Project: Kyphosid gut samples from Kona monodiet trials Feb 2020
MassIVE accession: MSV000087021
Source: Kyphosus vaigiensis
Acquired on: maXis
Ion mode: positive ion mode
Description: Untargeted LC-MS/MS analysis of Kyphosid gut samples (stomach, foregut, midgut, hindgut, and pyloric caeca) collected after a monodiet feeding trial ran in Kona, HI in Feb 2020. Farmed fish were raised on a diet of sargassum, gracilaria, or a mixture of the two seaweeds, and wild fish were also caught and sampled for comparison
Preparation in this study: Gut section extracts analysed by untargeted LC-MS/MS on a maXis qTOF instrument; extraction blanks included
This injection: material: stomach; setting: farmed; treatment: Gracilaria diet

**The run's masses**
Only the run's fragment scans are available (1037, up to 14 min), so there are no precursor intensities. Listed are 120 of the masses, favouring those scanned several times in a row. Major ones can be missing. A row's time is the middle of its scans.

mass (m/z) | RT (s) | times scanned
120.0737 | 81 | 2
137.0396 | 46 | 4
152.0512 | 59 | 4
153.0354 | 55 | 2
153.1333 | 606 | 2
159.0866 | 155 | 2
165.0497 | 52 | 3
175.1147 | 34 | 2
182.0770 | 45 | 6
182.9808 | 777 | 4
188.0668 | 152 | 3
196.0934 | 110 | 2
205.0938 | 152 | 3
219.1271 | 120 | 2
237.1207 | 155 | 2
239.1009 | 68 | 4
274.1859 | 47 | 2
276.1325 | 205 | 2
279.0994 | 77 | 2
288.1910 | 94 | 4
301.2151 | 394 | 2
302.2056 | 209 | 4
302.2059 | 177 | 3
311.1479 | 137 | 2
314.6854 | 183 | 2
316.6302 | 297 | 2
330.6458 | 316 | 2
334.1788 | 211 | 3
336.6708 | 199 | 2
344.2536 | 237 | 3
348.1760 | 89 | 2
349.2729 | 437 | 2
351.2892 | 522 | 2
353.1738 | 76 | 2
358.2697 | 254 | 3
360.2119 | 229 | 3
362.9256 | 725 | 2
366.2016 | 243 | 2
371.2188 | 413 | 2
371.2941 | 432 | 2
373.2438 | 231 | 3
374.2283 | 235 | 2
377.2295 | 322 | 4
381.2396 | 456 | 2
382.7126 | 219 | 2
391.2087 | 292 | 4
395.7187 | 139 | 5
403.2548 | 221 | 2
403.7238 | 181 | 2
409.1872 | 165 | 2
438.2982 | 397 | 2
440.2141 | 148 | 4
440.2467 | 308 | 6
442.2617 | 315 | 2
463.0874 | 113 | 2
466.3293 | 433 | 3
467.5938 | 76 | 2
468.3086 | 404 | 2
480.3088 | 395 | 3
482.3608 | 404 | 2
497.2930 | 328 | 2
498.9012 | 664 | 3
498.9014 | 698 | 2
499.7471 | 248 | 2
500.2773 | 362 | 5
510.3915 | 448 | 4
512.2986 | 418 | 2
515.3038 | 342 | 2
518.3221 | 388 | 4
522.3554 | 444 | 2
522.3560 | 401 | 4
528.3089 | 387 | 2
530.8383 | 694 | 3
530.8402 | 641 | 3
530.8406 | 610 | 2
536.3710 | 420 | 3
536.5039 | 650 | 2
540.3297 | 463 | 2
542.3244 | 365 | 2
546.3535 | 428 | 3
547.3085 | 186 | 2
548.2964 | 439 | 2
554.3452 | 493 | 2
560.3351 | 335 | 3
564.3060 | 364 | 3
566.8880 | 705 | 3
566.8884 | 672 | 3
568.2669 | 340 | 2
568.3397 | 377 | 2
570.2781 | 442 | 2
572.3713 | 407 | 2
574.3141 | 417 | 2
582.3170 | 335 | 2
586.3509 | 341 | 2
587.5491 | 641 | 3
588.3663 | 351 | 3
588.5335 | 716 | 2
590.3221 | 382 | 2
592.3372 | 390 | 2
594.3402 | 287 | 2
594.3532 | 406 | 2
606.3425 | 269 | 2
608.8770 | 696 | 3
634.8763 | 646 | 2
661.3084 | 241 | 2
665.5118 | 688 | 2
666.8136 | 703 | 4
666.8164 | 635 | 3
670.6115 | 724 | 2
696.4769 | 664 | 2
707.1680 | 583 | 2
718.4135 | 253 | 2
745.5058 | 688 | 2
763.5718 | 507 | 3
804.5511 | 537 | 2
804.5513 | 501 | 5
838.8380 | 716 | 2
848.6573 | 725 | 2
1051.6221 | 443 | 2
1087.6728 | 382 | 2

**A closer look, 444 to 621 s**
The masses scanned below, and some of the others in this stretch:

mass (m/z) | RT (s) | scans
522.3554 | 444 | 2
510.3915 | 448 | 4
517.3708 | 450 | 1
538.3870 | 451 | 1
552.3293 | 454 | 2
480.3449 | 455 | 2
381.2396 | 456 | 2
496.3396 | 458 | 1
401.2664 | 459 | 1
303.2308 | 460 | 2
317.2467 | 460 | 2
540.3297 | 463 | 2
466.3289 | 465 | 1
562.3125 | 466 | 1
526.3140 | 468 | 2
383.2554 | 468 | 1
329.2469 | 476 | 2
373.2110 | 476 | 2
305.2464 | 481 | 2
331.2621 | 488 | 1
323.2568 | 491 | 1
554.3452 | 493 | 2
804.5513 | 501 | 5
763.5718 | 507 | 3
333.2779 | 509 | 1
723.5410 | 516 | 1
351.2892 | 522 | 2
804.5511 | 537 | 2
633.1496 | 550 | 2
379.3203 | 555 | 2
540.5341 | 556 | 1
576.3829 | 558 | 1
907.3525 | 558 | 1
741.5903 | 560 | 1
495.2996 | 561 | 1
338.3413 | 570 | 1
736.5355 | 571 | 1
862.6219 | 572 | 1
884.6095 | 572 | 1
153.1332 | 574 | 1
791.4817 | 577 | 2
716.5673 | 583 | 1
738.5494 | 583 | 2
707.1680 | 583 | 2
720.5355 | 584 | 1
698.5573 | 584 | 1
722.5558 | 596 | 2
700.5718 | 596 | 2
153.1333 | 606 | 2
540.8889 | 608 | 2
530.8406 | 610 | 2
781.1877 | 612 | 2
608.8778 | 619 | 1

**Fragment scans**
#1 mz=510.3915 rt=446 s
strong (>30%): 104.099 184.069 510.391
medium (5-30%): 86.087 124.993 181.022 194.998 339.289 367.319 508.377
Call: Ion formula C26H57NO6P+; adduct and structure open. Much of the strong signal is not assigned to this ion.

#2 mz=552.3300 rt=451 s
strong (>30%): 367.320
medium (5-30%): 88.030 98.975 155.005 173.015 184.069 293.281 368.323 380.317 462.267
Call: Ion formula C26H51NO9P+; adduct and structure open.

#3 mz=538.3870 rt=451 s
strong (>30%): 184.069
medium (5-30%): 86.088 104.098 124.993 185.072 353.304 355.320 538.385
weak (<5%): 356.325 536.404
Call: Ion formula C27H57NO7P+; adduct and structure open. A better scan would help confirm this.

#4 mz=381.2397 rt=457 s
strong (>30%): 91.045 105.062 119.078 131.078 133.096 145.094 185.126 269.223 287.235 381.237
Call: Unknown.

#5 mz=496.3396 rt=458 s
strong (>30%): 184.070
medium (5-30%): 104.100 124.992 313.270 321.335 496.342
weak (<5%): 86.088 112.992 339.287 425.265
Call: Ion formula C24H51NO7P+; adduct and structure open. A better scan would help confirm this.

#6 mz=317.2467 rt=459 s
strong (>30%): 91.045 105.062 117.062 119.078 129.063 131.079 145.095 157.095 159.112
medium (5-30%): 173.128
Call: Best ion formula, uncertain: C21H33O2+. A better scan would help confirm this. Much of the strong signal is not assigned to this ion.

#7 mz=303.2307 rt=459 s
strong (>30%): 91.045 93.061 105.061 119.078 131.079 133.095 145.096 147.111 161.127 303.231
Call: Ion formula C20H31O2+; adduct and structure open. May be an in-source fragment. Much of the strong signal is not assigned to this ion.

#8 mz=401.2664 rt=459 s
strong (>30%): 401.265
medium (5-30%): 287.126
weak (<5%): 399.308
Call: Best ion formula, uncertain: C23H38NaO4+. A better scan would help confirm this.

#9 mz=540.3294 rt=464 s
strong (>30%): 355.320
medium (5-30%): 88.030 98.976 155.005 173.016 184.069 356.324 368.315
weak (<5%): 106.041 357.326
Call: Ion formula C25H51NO9P+; adduct and structure open.

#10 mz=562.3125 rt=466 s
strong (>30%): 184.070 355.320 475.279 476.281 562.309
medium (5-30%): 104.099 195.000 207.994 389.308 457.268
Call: Likely the lipid LPS 19:0 (C25H50NO9P, [M+Na]+). Another ion of the same compound would help confirm this. Estimated probability 0.76.
Peak assignments: m/z 562.309 C25H50NNaO9P+ precursor | m/z 475.279 C24H44O7P+ | m/z 457.268 C24H42O6P+ | m/z 355.320 C22H43O3+

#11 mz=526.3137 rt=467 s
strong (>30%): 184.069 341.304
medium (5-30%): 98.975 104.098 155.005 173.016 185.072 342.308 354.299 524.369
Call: Ion formula C24H49NO9P+; adduct and structure open. A better scan would help confirm this.

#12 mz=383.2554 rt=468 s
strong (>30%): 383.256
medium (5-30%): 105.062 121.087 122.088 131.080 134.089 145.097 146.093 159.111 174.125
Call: By mass alone: 131.080 C5H11N2O2+.

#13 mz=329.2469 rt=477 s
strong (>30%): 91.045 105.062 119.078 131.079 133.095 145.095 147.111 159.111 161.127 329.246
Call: Best ion formula, uncertain: C22H33O2+. A better scan would help confirm this. Much of the strong signal is not assigned to this ion.

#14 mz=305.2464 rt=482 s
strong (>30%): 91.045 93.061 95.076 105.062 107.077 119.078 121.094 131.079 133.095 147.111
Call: Unknown.

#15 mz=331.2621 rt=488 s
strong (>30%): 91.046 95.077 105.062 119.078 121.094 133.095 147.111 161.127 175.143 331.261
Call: Best ion formula, uncertain: C22H35O2+. A better scan would help confirm this. Much of the strong signal is not assigned to this ion.

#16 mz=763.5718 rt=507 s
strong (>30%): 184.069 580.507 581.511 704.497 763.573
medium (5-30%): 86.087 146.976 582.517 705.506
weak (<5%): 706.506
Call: Ion formula C42H81N2NaO6P+; adduct and structure open.

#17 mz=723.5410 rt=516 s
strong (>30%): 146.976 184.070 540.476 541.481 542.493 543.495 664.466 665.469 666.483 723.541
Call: Likely the lipid SM 34:2;O2 (C39H77N2O6P, [M+Na]+).

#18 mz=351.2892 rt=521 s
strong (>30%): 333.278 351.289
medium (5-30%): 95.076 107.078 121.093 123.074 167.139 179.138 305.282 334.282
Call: C22H39O3+; most likely C22H38O3 as [M+H]+. No structure assigned.

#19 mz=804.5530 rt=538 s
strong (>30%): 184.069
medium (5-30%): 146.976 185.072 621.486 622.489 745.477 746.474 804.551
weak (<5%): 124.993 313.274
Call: Ion formula C46H79NO8P+; adduct and structure open.

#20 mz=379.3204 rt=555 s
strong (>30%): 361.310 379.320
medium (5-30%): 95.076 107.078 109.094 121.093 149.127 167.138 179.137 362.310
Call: Ion formula C24H43O3+; adduct and structure open. A better scan would help confirm this.

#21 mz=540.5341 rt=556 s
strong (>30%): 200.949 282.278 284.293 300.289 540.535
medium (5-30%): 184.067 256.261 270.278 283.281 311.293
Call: C34H70NO3+; most likely C34H69NO3 as [M+H]+. No structure assigned.

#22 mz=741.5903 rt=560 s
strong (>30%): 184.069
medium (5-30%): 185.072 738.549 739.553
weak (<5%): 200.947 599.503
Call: Best ion formula, uncertain: C42H82N2O6P+. Another ion of the same compound would help confirm this.

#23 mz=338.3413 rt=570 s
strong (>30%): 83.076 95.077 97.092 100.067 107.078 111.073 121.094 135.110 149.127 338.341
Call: Best ion formula, uncertain: C22H44NO+. A better scan would help confirm this. Much of the strong signal is not assigned to this ion.

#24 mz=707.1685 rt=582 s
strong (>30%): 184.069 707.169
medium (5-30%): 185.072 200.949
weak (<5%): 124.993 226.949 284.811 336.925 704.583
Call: Likely siloxane background ion. A better scan would help confirm this. Estimated probability 0.93.

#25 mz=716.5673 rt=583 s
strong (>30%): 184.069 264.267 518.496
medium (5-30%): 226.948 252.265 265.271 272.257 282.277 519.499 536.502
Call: A weak lead: HexCer 34:1;O3, C40H77NO9, [M+H]+. A better scan would help confirm this. Estimated probability 0.68.
Peak assignments: m/z 536.502 C34H66NO3+ | m/z 282.277 C18H36NO+ | m/z 272.257 C16H34NO2+ | m/z 264.267 C18H34N+

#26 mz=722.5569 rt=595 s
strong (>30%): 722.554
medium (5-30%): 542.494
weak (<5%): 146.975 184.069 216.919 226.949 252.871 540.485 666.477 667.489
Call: Ion formula C40H77NNaO8+; adduct and structure open. Another ion of the same compound would help confirm this.

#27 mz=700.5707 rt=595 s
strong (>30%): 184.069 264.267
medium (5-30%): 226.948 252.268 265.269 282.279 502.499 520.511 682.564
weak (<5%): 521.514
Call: hexosylceramide; HexCer 18:1;O2/16:0; C40H77NO8; [M+H]+.
Peak assignments: m/z 264.267 C18H34N+ | m/z 252.268 C17H34N+

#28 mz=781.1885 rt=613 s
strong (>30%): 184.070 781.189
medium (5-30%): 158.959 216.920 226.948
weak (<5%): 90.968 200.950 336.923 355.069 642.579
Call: Likely siloxane background ion. A better scan would help confirm this. Estimated probability 0.93.

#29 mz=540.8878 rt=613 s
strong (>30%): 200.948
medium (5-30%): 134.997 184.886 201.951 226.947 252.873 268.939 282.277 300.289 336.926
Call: Likely inorganic or metal-containing ion. Estimated probability 0.80.

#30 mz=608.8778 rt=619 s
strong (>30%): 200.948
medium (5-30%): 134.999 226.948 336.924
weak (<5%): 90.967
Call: Likely inorganic or metal-containing ion. Estimated probability 0.80.

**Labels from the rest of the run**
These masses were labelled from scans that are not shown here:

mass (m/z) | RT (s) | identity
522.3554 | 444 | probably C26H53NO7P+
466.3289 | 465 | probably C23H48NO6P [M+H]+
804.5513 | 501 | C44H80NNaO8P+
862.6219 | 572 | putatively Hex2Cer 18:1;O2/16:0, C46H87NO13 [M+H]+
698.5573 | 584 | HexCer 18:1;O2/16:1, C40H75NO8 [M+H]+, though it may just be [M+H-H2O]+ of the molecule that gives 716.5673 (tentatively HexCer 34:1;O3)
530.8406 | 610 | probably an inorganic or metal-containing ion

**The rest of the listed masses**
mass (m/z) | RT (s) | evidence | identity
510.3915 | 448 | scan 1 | probably C26H57NO6P+ (the spectrum may be mixed)
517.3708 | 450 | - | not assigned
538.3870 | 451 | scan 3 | probably C27H57NO7P+
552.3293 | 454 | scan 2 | probably C26H51NO9P+
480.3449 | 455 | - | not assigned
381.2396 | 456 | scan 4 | not assigned
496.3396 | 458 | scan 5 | probably C24H51NO7P+
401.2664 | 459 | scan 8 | tentatively C23H38NaO4+
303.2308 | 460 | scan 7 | probably C20H31O2+ (the spectrum may be mixed)
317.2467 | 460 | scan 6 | tentatively C21H33O2+ (the spectrum may be mixed)
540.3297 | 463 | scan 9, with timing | probably [M+H]+ of the molecule that gives 562.3125 (likely LPS 19:0)
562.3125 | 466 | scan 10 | likely LPS 19:0, C25H50NO9P [M+Na]+
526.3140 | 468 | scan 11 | probably C24H49NO9P+
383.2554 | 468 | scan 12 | not assigned
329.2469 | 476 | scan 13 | tentatively C22H33O2+ (the spectrum may be mixed)
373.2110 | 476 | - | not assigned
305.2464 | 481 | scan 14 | not assigned
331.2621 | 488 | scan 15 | tentatively C22H35O2+ (the spectrum may be mixed)
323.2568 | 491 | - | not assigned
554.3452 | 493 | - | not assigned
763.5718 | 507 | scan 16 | probably C42H81N2NaO6P+
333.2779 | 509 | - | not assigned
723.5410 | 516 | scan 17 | likely SM 34:2;O2, C39H77N2O6P [M+Na]+
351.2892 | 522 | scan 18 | probably C22H38O3 [M+H]+
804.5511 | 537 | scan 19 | probably C46H79NO8P+
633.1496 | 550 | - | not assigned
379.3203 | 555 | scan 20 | probably C24H43O3+
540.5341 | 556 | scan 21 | probably C34H69NO3 [M+H]+
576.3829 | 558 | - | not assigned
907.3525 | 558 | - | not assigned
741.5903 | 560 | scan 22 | tentatively C42H82N2O6P+
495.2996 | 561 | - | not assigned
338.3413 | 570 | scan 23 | tentatively C22H44NO+ (the spectrum may be mixed)
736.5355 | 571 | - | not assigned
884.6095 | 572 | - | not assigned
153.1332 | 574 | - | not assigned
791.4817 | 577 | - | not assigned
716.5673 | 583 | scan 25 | tentatively HexCer 34:1;O3, C40H77NO9 [M+H]+
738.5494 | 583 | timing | probably [M+Na]+ of the molecule that gives 716.5673 (tentatively HexCer 34:1;O3)
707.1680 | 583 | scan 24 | probably a siloxane background ion
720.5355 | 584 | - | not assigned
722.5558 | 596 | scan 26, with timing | probably [M+Na]+ of the molecule that gives 700.5718 (HexCer 18:1;O2/16:0)
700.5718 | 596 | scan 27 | HexCer 18:1;O2/16:0, C40H77NO8 [M+H]+
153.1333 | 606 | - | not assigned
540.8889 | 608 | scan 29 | probably an inorganic or metal-containing ion
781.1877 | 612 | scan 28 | probably a siloxane background ion
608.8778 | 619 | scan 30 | probably an inorganic or metal-containing ion

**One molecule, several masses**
- At 466 s, 2 masses probably come from one molecule, likely LPS 19:0 (C25H50NO9P): 562.3125 [M+Na]+ and 540.3297 [M+H]+.
- At 583 s, 2 masses probably come from one molecule, tentatively HexCer 34:1;O3 (C40H77NO9): 716.5673 [M+H]+ and 738.5494 [M+Na]+.
- At 596 s, 2 masses probably come from one molecule, HexCer 18:1;O2/16:0 (C40H77NO8): 700.5718 [M+H]+ and 722.5558 [M+Na]+.